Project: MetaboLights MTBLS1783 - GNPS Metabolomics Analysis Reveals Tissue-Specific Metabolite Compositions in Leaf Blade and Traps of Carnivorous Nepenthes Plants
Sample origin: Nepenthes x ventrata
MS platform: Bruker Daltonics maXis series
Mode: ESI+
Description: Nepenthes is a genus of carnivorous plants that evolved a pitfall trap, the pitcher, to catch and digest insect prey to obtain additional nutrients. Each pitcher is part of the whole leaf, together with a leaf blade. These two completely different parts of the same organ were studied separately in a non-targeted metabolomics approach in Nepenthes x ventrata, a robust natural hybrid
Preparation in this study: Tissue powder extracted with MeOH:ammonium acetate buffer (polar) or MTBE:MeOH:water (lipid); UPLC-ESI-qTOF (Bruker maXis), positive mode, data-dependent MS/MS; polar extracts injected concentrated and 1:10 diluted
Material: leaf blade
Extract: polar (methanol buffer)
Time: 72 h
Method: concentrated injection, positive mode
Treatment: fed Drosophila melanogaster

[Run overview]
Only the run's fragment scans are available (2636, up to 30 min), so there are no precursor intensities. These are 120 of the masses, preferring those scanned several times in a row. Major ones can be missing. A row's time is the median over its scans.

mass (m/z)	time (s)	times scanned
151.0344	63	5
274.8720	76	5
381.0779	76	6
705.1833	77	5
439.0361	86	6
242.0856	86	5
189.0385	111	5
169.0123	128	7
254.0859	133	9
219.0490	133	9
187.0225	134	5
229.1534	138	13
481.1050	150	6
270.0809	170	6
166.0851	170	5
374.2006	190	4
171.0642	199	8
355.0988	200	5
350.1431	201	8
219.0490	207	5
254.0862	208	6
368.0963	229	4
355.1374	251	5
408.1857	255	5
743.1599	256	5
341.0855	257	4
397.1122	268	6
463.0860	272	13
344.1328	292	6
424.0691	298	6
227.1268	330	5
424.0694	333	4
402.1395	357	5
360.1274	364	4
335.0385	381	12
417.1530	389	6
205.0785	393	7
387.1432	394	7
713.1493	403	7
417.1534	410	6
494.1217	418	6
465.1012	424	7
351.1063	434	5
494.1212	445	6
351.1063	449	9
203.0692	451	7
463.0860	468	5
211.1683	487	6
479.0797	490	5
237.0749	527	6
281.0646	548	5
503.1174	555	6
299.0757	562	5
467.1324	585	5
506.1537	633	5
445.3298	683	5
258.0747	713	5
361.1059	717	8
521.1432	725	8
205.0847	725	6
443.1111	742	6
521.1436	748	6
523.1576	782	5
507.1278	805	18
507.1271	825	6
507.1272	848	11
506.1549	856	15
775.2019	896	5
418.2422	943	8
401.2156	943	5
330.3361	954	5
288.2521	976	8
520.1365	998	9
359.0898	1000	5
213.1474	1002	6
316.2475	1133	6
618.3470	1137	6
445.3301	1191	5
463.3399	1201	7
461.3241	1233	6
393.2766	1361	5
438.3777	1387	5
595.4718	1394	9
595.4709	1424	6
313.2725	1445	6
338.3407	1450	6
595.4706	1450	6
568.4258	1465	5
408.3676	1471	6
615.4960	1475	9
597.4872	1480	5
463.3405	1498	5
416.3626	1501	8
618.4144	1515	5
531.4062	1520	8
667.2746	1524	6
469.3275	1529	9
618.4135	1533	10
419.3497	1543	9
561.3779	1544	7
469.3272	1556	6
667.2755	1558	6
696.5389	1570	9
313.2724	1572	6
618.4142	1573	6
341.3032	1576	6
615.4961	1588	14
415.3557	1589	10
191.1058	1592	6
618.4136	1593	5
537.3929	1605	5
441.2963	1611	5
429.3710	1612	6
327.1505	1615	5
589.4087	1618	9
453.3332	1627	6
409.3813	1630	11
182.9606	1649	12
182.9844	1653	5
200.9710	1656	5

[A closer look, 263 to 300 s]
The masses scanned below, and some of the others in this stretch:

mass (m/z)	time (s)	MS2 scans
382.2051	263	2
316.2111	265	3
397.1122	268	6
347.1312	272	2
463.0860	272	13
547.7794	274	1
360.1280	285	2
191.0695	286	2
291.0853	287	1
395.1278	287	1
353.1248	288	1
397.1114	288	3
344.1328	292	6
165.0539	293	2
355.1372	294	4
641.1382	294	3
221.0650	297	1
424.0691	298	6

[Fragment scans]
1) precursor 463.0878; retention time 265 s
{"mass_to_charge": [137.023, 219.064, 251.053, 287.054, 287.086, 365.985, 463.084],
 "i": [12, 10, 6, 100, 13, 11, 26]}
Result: Tentatively Oxazepam glucuronide, O=C1Nc2ccc(Cl)cc2C(c2ccccc2)=NC1OC1OC(C(=O)O)C(O)C(O)C1O or a related isomer (C21H19ClN2O8, [M+H]+). Estimated probability 0.61.
Peaks:
- 137.023 C7H5O3+
- 219.064 C12H11O4+
- 287.054 C15H11O6+
- 287.086 C11H15N2O7+
- 463.084 precursor

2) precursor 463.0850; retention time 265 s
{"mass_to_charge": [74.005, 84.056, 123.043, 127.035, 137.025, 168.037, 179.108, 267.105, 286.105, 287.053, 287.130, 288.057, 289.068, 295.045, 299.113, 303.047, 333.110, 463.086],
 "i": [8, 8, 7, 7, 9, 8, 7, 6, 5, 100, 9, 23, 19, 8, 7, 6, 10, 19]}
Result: Ion formula C21H19O12+; adduct and structure open. A better scan would help confirm this.

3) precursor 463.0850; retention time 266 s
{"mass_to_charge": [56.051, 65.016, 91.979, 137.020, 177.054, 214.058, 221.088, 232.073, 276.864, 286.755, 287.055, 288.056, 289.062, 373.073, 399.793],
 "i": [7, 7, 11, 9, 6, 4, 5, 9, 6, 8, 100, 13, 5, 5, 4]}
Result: Tentatively Scutellarein-7-glucuronide, O=C(O)C1OC(Oc2cc3oc(-c4ccc(O)cc4)cc(=O)c3c(O)c2O)C(O)C(O)C1O or a related isomer (C21H18O12, [M+H]+). Estimated probability 0.55. Class: Flavonoids. A better scan would help confirm this.
Peaks:
- 177.054 C10H9O3+
- 287.055 C15H11O6+
Chance of each structure:
- Scutellarein-7-glucuronide, O=C(O)C1OC(Oc2cc3oc(-c4ccc(O)cc4)cc(=O)c3c(O)c2O)C(O)C(O)C1O as [M+H]+ 0.26
- O=C(O)C1OC(Oc2cc3c(O)cc(O)cc3[o+]c2-c2ccc(O)c(O)c2)C(O)C(O)C1O as [M]+ 0.12
- O=C(O)C1OC(Oc2cc(O)c3cc(O)c(-c4ccc(O)c(O)c4)[o+]c3c2)C(O)C(O)C1O as [M]+ 0.07
- O=C(O)C1OC(Oc2cc(-c3[o+]c4cc(O)cc(O)c4cc3O)ccc2O)C(O)C(O)C1O as [M]+ 0.05
- Luteolin 3'-o-glucuronide, O=C(O)C1OC(Oc2cc(-c3cc(=O)c4c(O)cc(O)cc4o3)ccc2O)C(O)C(O)C1O as [M+H]+ 0.03
- none of these 0.47

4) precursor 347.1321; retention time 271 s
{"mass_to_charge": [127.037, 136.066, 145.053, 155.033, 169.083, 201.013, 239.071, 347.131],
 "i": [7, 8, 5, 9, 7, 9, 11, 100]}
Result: Ion formula probably C15H23O9+. A better scan would help confirm this.

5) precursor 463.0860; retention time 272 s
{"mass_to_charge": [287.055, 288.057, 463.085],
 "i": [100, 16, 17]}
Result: Tentatively Scutellarein-7-glucuronide, O=C(O)C1OC(Oc2cc3oc(-c4ccc(O)cc4)cc(=O)c3c(O)c2O)C(O)C(O)C1O or a related isomer (C21H18O12, [M+H]+). A better scan would help confirm this. Estimated probability 0.51.
Peaks:
- 287.055 C15H11O6+
- 463.085 precursor

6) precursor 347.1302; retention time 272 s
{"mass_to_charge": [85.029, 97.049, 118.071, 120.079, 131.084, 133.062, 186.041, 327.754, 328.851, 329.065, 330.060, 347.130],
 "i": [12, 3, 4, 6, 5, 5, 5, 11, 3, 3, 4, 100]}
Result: Ion formula probably C13H24NaO9+. A better scan would help confirm this.

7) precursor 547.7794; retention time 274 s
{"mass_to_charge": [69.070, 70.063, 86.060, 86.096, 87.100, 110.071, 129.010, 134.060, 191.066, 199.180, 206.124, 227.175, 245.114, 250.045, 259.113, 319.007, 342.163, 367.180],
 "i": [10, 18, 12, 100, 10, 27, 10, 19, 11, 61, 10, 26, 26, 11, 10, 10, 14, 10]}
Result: Small ions: 110.071 C5H8N3+, 86.096 C5H12N+, 86.060 C4H8NO+, 69.070 C5H9+. Often a marker: 110.071 (histidine immonium), 86.096 (leucine or isoleucine immonium); isomers are possible. No confident formula. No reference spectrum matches.

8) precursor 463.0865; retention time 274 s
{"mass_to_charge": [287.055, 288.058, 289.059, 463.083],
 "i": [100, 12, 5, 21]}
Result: Likely formula C21H18O12 ([M+H]+, ion C21H19O12+). A better scan would help confirm this. Estimated probability 0.72.
Peaks:
- 287.055 C15H11O6+
- 463.083 precursor
Chance of each structure:
- O=C(O)C1OC(Oc2cc3c(O)cc(O)cc3[o+]c2-c2ccc(O)c(O)c2)C(O)C(O)C1O as [M]+ 0.17
- Scutellarein-7-glucuronide, O=C(O)C1OC(Oc2cc3oc(-c4ccc(O)cc4)cc(=O)c3c(O)c2O)C(O)C(O)C1O as [M+H]+ 0.13
- O=C(O)C1OC(Oc2cc(-c3[o+]c4cc(O)cc(O)c4cc3O)ccc2O)C(O)C(O)C1O as [M]+ 0.03
- none of these 0.67

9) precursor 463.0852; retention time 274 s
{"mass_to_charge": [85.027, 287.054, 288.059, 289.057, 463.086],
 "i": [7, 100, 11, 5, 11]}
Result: Ion formula C21H19O12+; adduct and structure open. A better scan would help confirm this. Estimated probability 0.96.
Peaks:
- 85.027 C4H5O2+
- 287.054 C15H11O6+
- 463.086 precursor
Chance of each structure:
- O=C(O)C1OC(Oc2cc(O)c3cc(O)c(-c4ccc(O)c(O)c4)[o+]c3c2)C(O)C(O)C1O as [M]+ 0.23
- O=C(O)C1OC(Oc2cc3c(O)cc(O)cc3[o+]c2-c2ccc(O)c(O)c2)C(O)C(O)C1O as [M]+ 0.21
- Scutellarein-7-glucuronide, O=C(O)C1OC(Oc2cc3oc(-c4ccc(O)cc4)cc(=O)c3c(O)c2O)C(O)C(O)C1O as [M+H]+ 0.03
- O=C(O)C1OC(Oc2cc(-c3[o+]c4cc(O)cc(O)c4cc3O)ccc2O)C(O)C(O)C1O as [M]+ 0.03
- none of these 0.50

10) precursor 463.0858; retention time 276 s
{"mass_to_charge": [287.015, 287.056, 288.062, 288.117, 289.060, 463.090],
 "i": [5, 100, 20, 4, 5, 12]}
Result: Ion formula C21H19O12+; adduct and structure open.

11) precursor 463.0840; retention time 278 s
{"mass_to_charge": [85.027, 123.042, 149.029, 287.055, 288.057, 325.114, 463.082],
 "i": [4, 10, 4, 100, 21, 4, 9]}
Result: Likely formula C21H18O12 ([M+H]+, ion C21H19O12+). Estimated probability 0.80. Class: Flavonoids. A better scan would help confirm this.
Peaks:
- 287.055 C15H11O6+
- 463.082 precursor
Chance of each structure:
- Scutellarein-7-glucuronide, O=C(O)C1OC(Oc2cc3oc(-c4ccc(O)cc4)cc(=O)c3c(O)c2O)C(O)C(O)C1O as [M+H]+ 0.26
- O=C(O)C1OC(Oc2cc3c(O)cc(O)cc3[o+]c2-c2ccc(O)c(O)c2)C(O)C(O)C1O as [M]+ 0.05
- O=C(O)C1OC(Oc2cc(O)c3cc(O)c(-c4ccc(O)c(O)c4)[o+]c3c2)C(O)C(O)C1O as [M]+ 0.05
- Kaempferol 3-glucuronide, O=C(O)C1OC(Oc2c(-c3ccc(O)cc3)oc3cc(O)cc(O)c3c2=O)C(O)C(O)C1O as [M+H]+ 0.04
- none of these 0.60

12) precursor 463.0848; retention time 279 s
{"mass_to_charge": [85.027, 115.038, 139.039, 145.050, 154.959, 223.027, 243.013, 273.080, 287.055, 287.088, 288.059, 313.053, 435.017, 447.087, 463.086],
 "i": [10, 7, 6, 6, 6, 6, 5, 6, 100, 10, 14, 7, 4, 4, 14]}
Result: Likely formula C21H18O12 ([M+H]+, ion C21H19O12+). Estimated probability 0.86.
Peaks:
- 85.027 C4H5O2+
- 115.038 C5H7O3+
- 139.039 C7H7O3+
- 145.050 C6H9O4+
- 243.013 C9H7O8+
- 287.055 C15H11O6+
- 463.086 precursor
Chance of each structure:
- Scutellarein-7-glucuronide, O=C(O)C1OC(Oc2cc3oc(-c4ccc(O)cc4)cc(=O)c3c(O)c2O)C(O)C(O)C1O as [M+H]+ 0.29
- O=C(O)C1OC(Oc2cc3c(O)cc(O)cc3[o+]c2-c2ccc(O)c(O)c2)C(O)C(O)C1O as [M]+ 0.06
- O=C(O)C1OC(Oc2cc(O)c3cc(O)c(-c4ccc(O)c(O)c4)[o+]c3c2)C(O)C(O)C1O as [M]+ 0.06
- Kaempferol 3-glucuronide, O=C(O)C1OC(Oc2c(-c3ccc(O)cc3)oc3cc(O)cc(O)c3c2=O)C(O)C(O)C1O as [M+H]+ 0.05
- none of these 0.54

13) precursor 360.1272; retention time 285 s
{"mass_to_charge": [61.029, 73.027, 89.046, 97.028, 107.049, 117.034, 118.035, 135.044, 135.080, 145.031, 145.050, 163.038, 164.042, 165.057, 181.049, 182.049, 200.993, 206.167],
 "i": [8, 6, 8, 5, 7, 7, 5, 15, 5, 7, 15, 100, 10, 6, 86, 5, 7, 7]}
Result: Likely formula C15H18O9 ([M+NH4]+, ion C15H22NO9+). A better scan would help confirm this. Estimated probability 0.80.
Peaks:
- 97.028 C5H5O2+
- 107.049 C7H7O+
- 117.034 C8H5O+
- 135.044 C8H7O2+
- 135.080 C9H11O+
- 145.050 C6H9O4+
- 163.038 C9H7O3+
- 181.049 C9H9O4+
Chance of each structure for C15H18O9 [M+NH4]+:
- Caffeic acid hexoside, O=C(C=Cc1ccc(O)c(O)c1)OC1OC(CO)C(O)C(O)C1O 0.26
- Glucocaffeic acid, O=C(O)C=Cc1ccc(OC2OC(CO)C(O)C(O)C2O)c(O)c1 0.16
- Caffeic acid 3-glucoside, O=C(O)C=Cc1ccc(O)c(OC2OC(CO)C(O)C(O)C2O)c1 0.15
- none of these 0.43

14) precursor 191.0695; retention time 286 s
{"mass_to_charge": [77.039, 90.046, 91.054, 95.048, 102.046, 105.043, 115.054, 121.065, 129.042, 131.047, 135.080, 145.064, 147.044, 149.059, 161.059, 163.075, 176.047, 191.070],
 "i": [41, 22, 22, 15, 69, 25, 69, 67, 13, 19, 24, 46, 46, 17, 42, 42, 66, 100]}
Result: Likely formula C11H10O3 ([M+H]+, ion C11H11O3+). Estimated probability 0.90.
Peaks:
- 77.039 C6H5+
- 90.046 C7H6+•
- 91.054 C7H7+
- 102.046 C8H6+•
- 115.054 C9H7+ loss of C2H4O3
- 121.065 C8H9O+ loss of C3H2O2
- 135.080 C9H11O+ loss of C2O2
- 145.064 C10H9O+ loss of CH2O2
- 147.044 C9H7O2+ loss of C2H4O
- 149.059 C9H9O2+ loss of C2H2O
- 161.059 C10H9O2+ loss of CH2O
- 163.075 C10H11O2+ loss of CO
- 176.047 C10H8O3+•
- 191.070 precursor

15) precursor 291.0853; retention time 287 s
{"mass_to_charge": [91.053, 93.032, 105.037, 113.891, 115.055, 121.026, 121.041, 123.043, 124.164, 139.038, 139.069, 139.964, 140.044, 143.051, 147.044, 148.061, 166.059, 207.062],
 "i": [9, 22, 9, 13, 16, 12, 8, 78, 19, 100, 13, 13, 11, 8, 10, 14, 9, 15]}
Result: Likely formula C15H14O6 ([M+H]+, ion C15H15O6+). Estimated probability 0.82.
Peaks:
- 115.055 C9H7+
- 123.043 C7H7O2+
- 139.038 C7H7O3+
- 147.044 C9H7O2+
Chance of each structure for C15H14O6 [M+H]+:
- epicatechin, Oc1cc(O)c2c(c1)OC(c1ccc(O)c(O)c1)C(O)C2 0.26
- none of these 0.74

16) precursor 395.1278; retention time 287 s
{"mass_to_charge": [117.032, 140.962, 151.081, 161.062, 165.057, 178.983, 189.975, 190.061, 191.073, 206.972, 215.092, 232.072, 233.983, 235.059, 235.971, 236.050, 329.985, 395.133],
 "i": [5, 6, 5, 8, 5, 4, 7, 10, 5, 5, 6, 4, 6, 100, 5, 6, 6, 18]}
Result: Ion formula probably C17H24NaO9+. A better scan would help confirm this. Estimated probability 0.81.
Peaks:
- 117.032 C8H5O+
- 178.983 C4H3O8+
- 215.092 C10H15O5+
- 235.059 C12H11O5+
- 395.133 precursor
Chance of each structure for C17H24O9 [M+Na]+:
- 1-[(pentanoyl)-phloroglucinyl]-glucopyranoside, CCCCC(=O)c1c(O)cc(O)cc1OC1OC(CO)C(O)C(O)C1O 0.10
- COc1cccc(OC)c1CCC(=O)OC1OC(CO)C(O)C(O)C1O 0.03
- none of these 0.87

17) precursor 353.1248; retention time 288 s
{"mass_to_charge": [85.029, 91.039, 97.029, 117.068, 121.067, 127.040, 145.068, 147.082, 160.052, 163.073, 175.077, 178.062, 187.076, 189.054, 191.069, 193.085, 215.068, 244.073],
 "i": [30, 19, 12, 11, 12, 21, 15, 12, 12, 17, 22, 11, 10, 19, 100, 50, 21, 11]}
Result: Small ions: 91.039 C3H7O3+, 85.029 C4H5O2+. No confident formula. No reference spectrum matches.

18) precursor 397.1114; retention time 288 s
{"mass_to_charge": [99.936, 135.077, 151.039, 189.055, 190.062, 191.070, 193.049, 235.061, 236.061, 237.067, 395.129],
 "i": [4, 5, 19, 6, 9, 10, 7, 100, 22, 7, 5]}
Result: Likely formula C18H20O10 ([M+H]+, ion C18H21O10+).

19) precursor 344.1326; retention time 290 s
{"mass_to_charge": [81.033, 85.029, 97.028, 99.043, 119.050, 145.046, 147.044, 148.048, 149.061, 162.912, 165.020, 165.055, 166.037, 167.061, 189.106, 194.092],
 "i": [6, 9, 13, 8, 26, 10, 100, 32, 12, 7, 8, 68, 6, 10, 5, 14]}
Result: Likely formula C15H18O8 ([M+NH4]+, ion C15H22NO8+). A better scan would help confirm this. Estimated probability 0.93.
Peaks:
- 81.033 C5H5O+
- 85.029 C4H5O2+
- 97.028 C5H5O2+
- 99.043 C5H7O2+
- 119.050 C8H7O+
- 147.044 C9H7O2+
- 165.055 C9H9O3+

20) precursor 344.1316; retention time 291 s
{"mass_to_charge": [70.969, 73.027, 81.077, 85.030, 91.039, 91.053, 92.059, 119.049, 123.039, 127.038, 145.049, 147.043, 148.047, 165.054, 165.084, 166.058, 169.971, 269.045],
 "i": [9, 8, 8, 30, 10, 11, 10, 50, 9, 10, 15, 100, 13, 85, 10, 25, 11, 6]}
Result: Likely formula C15H18O8 ([M+NH4]+, ion C15H22NO8+). A better scan would help confirm this. Estimated probability 0.90.
Peaks:
- 91.039 C3H7O3+
- 119.049 C8H7O+
- 145.049 C6H9O4+
- 147.043 C9H7O2+
- 165.054 C9H9O3+
Chance of each structure for C15H18O8 [M+NH4]+:
- Coumaroyl Hexoside, O=C(C=Cc1ccc(O)cc1)OC1OC(CO)C(O)C(O)C1O 0.04
- O=C(O)C=Cc1ccccc1OC1OC(CO)C(O)C(O)C1O 0.04
- O=C(C=Cc1ccccc1O)OC1OC(CO)C(O)C(O)C1O 0.04
- none of these 0.88

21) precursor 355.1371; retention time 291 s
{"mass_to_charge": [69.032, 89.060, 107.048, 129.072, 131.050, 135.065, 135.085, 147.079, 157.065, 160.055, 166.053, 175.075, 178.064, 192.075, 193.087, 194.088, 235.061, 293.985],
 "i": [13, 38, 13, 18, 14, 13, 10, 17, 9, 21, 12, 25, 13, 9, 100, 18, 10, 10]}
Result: Likely formula C17H22O8 ([M+H]+, ion C17H23O8+).

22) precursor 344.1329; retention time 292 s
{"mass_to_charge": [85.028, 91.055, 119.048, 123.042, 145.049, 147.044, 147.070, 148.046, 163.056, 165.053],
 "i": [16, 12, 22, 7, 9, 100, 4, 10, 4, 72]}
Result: Likely formula C15H18O8 ([M+NH4]+, ion C15H22NO8+). A better scan would help confirm this. Estimated probability 0.92.
Peaks:
- 85.028 C4H5O2+
- 91.055 C7H7+
- 119.048 C8H7O+
- 145.049 C6H9O4+
- 147.044 C9H7O2+
Chance of each structure for C15H18O8 [M+NH4]+:
- Coumaroyl Hexoside, O=C(C=Cc1ccc(O)cc1)OC1OC(CO)C(O)C(O)C1O 0.04
- O=C(O)C=Cc1ccccc1OC1OC(CO)C(O)C(O)C1O 0.04
- O=C(C=Cc1ccccc1O)OC1OC(CO)C(O)C(O)C1O 0.04
- none of these 0.88

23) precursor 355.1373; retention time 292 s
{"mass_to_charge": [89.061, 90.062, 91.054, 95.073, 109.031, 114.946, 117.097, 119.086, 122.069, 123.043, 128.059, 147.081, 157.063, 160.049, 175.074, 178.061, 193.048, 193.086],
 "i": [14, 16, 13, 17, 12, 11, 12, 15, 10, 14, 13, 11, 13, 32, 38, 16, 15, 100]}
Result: Likely formula C17H22O8 ([M+H]+, ion C17H23O8+). Estimated probability 0.82.
Peaks:
- 91.054 C7H7+
- 123.043 C7H7O2+
- 157.063 C11H9O+
- 175.074 C11H11O2+
- 178.061 C10H10O3+•
- 193.048 C10H9O4+
- 193.086 C11H13O3+

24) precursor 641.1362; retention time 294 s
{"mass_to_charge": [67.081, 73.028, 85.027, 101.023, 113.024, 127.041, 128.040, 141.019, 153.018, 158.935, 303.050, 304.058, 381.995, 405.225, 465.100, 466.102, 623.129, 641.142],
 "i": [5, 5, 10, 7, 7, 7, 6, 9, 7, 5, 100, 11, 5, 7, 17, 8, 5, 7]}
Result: Small ions: 101.023 C4H5O3+, 73.028 C3H5O2+. No confident formula. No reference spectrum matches.

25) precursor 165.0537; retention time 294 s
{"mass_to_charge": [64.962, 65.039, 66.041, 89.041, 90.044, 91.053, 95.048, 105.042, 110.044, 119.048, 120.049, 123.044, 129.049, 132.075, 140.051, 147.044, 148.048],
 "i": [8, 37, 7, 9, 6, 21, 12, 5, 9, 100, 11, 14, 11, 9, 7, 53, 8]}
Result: Ion formula C9H9O3+; adduct and structure open. Estimated probability 0.98. Class: Cinnamic acids and derivatives. A better scan would help confirm this.
Peaks:
- 65.039 C5H5+
- 91.053 C7H7+ loss of C2H2O3
- 119.048 C8H7O+ loss of CH2O2
- 123.044 C7H7O2+ loss of C2H2O
- 147.044 C9H7O2+ loss of H2O

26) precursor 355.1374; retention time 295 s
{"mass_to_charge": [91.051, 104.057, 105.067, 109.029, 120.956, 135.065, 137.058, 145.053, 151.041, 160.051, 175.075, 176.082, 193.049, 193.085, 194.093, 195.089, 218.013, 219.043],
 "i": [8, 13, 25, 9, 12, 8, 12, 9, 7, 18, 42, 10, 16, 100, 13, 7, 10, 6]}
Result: Likely formula C17H22O8 ([M+H]+, ion C17H23O8+). Estimated probability 0.83.
Peaks:
- 109.029 C6H5O2+
- 135.065 C5H11O4+
- 160.051 C10H8O2+•
- 175.075 C11H11O2+
- 193.049 C10H9O4+
- 193.085 C11H13O3+
- 194.093 C11H14O3+•

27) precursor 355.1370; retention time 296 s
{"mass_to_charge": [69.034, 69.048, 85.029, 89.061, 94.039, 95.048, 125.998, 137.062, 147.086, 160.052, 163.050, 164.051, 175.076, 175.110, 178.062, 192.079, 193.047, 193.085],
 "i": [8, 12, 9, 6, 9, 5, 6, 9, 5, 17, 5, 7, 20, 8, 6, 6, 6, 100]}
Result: Likely formula C17H22O8 ([M+H]+, ion C17H23O8+). Estimated probability 0.86.
Peaks:
- 69.034 C4H5O+
- 85.029 C4H5O2+
- 160.052 C10H8O2+•
- 193.085 C11H13O3+

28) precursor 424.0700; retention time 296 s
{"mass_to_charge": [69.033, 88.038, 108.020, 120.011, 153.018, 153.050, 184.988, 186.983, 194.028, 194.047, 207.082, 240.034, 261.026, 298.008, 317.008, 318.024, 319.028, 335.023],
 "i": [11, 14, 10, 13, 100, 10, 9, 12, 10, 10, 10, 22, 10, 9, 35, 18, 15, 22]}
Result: Likely formula C18H17NO9S ([M+H]+, ion C18H18NO9S+). A better scan would help confirm this. Estimated probability 0.88.
Peaks:
- 69.033 C4H5O+
- 120.011 C3H6NO2S+
- 153.018 C7H5O4+
- 194.047 C6H12NO4S+
- 240.034 C6H10NO9+
- 318.024 C14H8NO8+

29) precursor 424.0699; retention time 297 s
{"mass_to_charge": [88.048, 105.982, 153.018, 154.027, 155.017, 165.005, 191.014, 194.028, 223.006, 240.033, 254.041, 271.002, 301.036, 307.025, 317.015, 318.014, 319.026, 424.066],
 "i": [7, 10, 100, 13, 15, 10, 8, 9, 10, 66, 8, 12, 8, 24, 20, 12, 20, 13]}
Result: Likely formula C18H17NO9S ([M+H]+, ion C18H18NO9S+). A better scan would help confirm this. Estimated probability 0.89.
Peaks:
- 153.018 C7H5O4+
- 154.027 C7H6O4+•
- 194.028 C5H8NO7+
- 223.006 C10H7O4S+
- 240.033 C10H10NO4S+
- 301.036 C12H13O7S+
- 307.025 C14H11O6S+
- 319.026 C15H11O6S+
- 424.066 precursor

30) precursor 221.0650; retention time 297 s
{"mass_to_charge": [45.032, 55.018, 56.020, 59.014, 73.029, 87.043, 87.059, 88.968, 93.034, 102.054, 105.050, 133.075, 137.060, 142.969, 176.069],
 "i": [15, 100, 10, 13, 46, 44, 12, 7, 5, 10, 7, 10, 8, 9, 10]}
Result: Ion formula C8H13O7+; adduct and structure open. Another ion of the same compound would help confirm this.

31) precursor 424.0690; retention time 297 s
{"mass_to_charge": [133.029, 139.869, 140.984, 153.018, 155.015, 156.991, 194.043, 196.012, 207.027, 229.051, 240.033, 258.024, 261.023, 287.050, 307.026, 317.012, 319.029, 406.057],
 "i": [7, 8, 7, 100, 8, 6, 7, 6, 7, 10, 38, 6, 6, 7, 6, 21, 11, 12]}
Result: Likely formula C18H17NO9S ([M+H]+, ion C18H18NO9S+). A better scan would help confirm this. Estimated probability 0.91.
Peaks:
- 140.984 C2H5O5S+
- 153.018 C7H5O4+
- 155.015 C7H7O2S+
- 194.043 C9H8NO4+
- 207.027 C10H7O5+
- 240.033 C6H10NO9+
- 258.024 C9H8NO8+
- 261.023 C9H9O9+
- 307.026 C14H11O6S+
- 406.057 C18H16NO8S+ loss of H2O
Chance of each structure for C18H17NO9S [M+H]+:
- NC(CSc1c(C2Oc3cc(O)cc(O)c3C(=O)C2O)ccc(O)c1O)C(=O)O (in silico) 0.10
- NC(CSc1cc(C2Oc3cc(O)cc(O)c3C(=O)C2O)cc(O)c1O)C(=O)O (in silico) 0.03
- none of these 0.87

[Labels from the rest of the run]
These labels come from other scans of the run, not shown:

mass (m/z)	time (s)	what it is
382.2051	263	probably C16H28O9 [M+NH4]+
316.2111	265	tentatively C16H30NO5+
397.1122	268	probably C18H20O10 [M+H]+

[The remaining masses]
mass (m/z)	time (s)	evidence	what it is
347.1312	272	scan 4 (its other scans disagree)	tentatively C15H23O9+
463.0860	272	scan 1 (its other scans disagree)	tentatively Oxazepam glucuronide or an isomer, C21H19ClN2O8 [M+H]+
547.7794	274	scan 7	unknown
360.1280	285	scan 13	probably C15H18O9 [M+NH4]+
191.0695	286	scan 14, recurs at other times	probably C11H10O3 [M+H]+ (perhaps background, or a peak's tail)
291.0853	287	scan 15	probably C15H14O6 [M+H]+
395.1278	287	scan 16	tentatively C17H24NaO9+
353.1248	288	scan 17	unknown
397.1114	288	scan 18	probably C18H20O10 [M+H]+
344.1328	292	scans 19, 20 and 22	probably C15H18O8 [M+NH4]+
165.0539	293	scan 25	probably C9H9O3+
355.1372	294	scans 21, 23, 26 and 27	probably C17H22O8 [M+H]+
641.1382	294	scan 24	unknown
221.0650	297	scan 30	probably C8H13O7+
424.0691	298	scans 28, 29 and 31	probably C18H17NO9S [M+H]+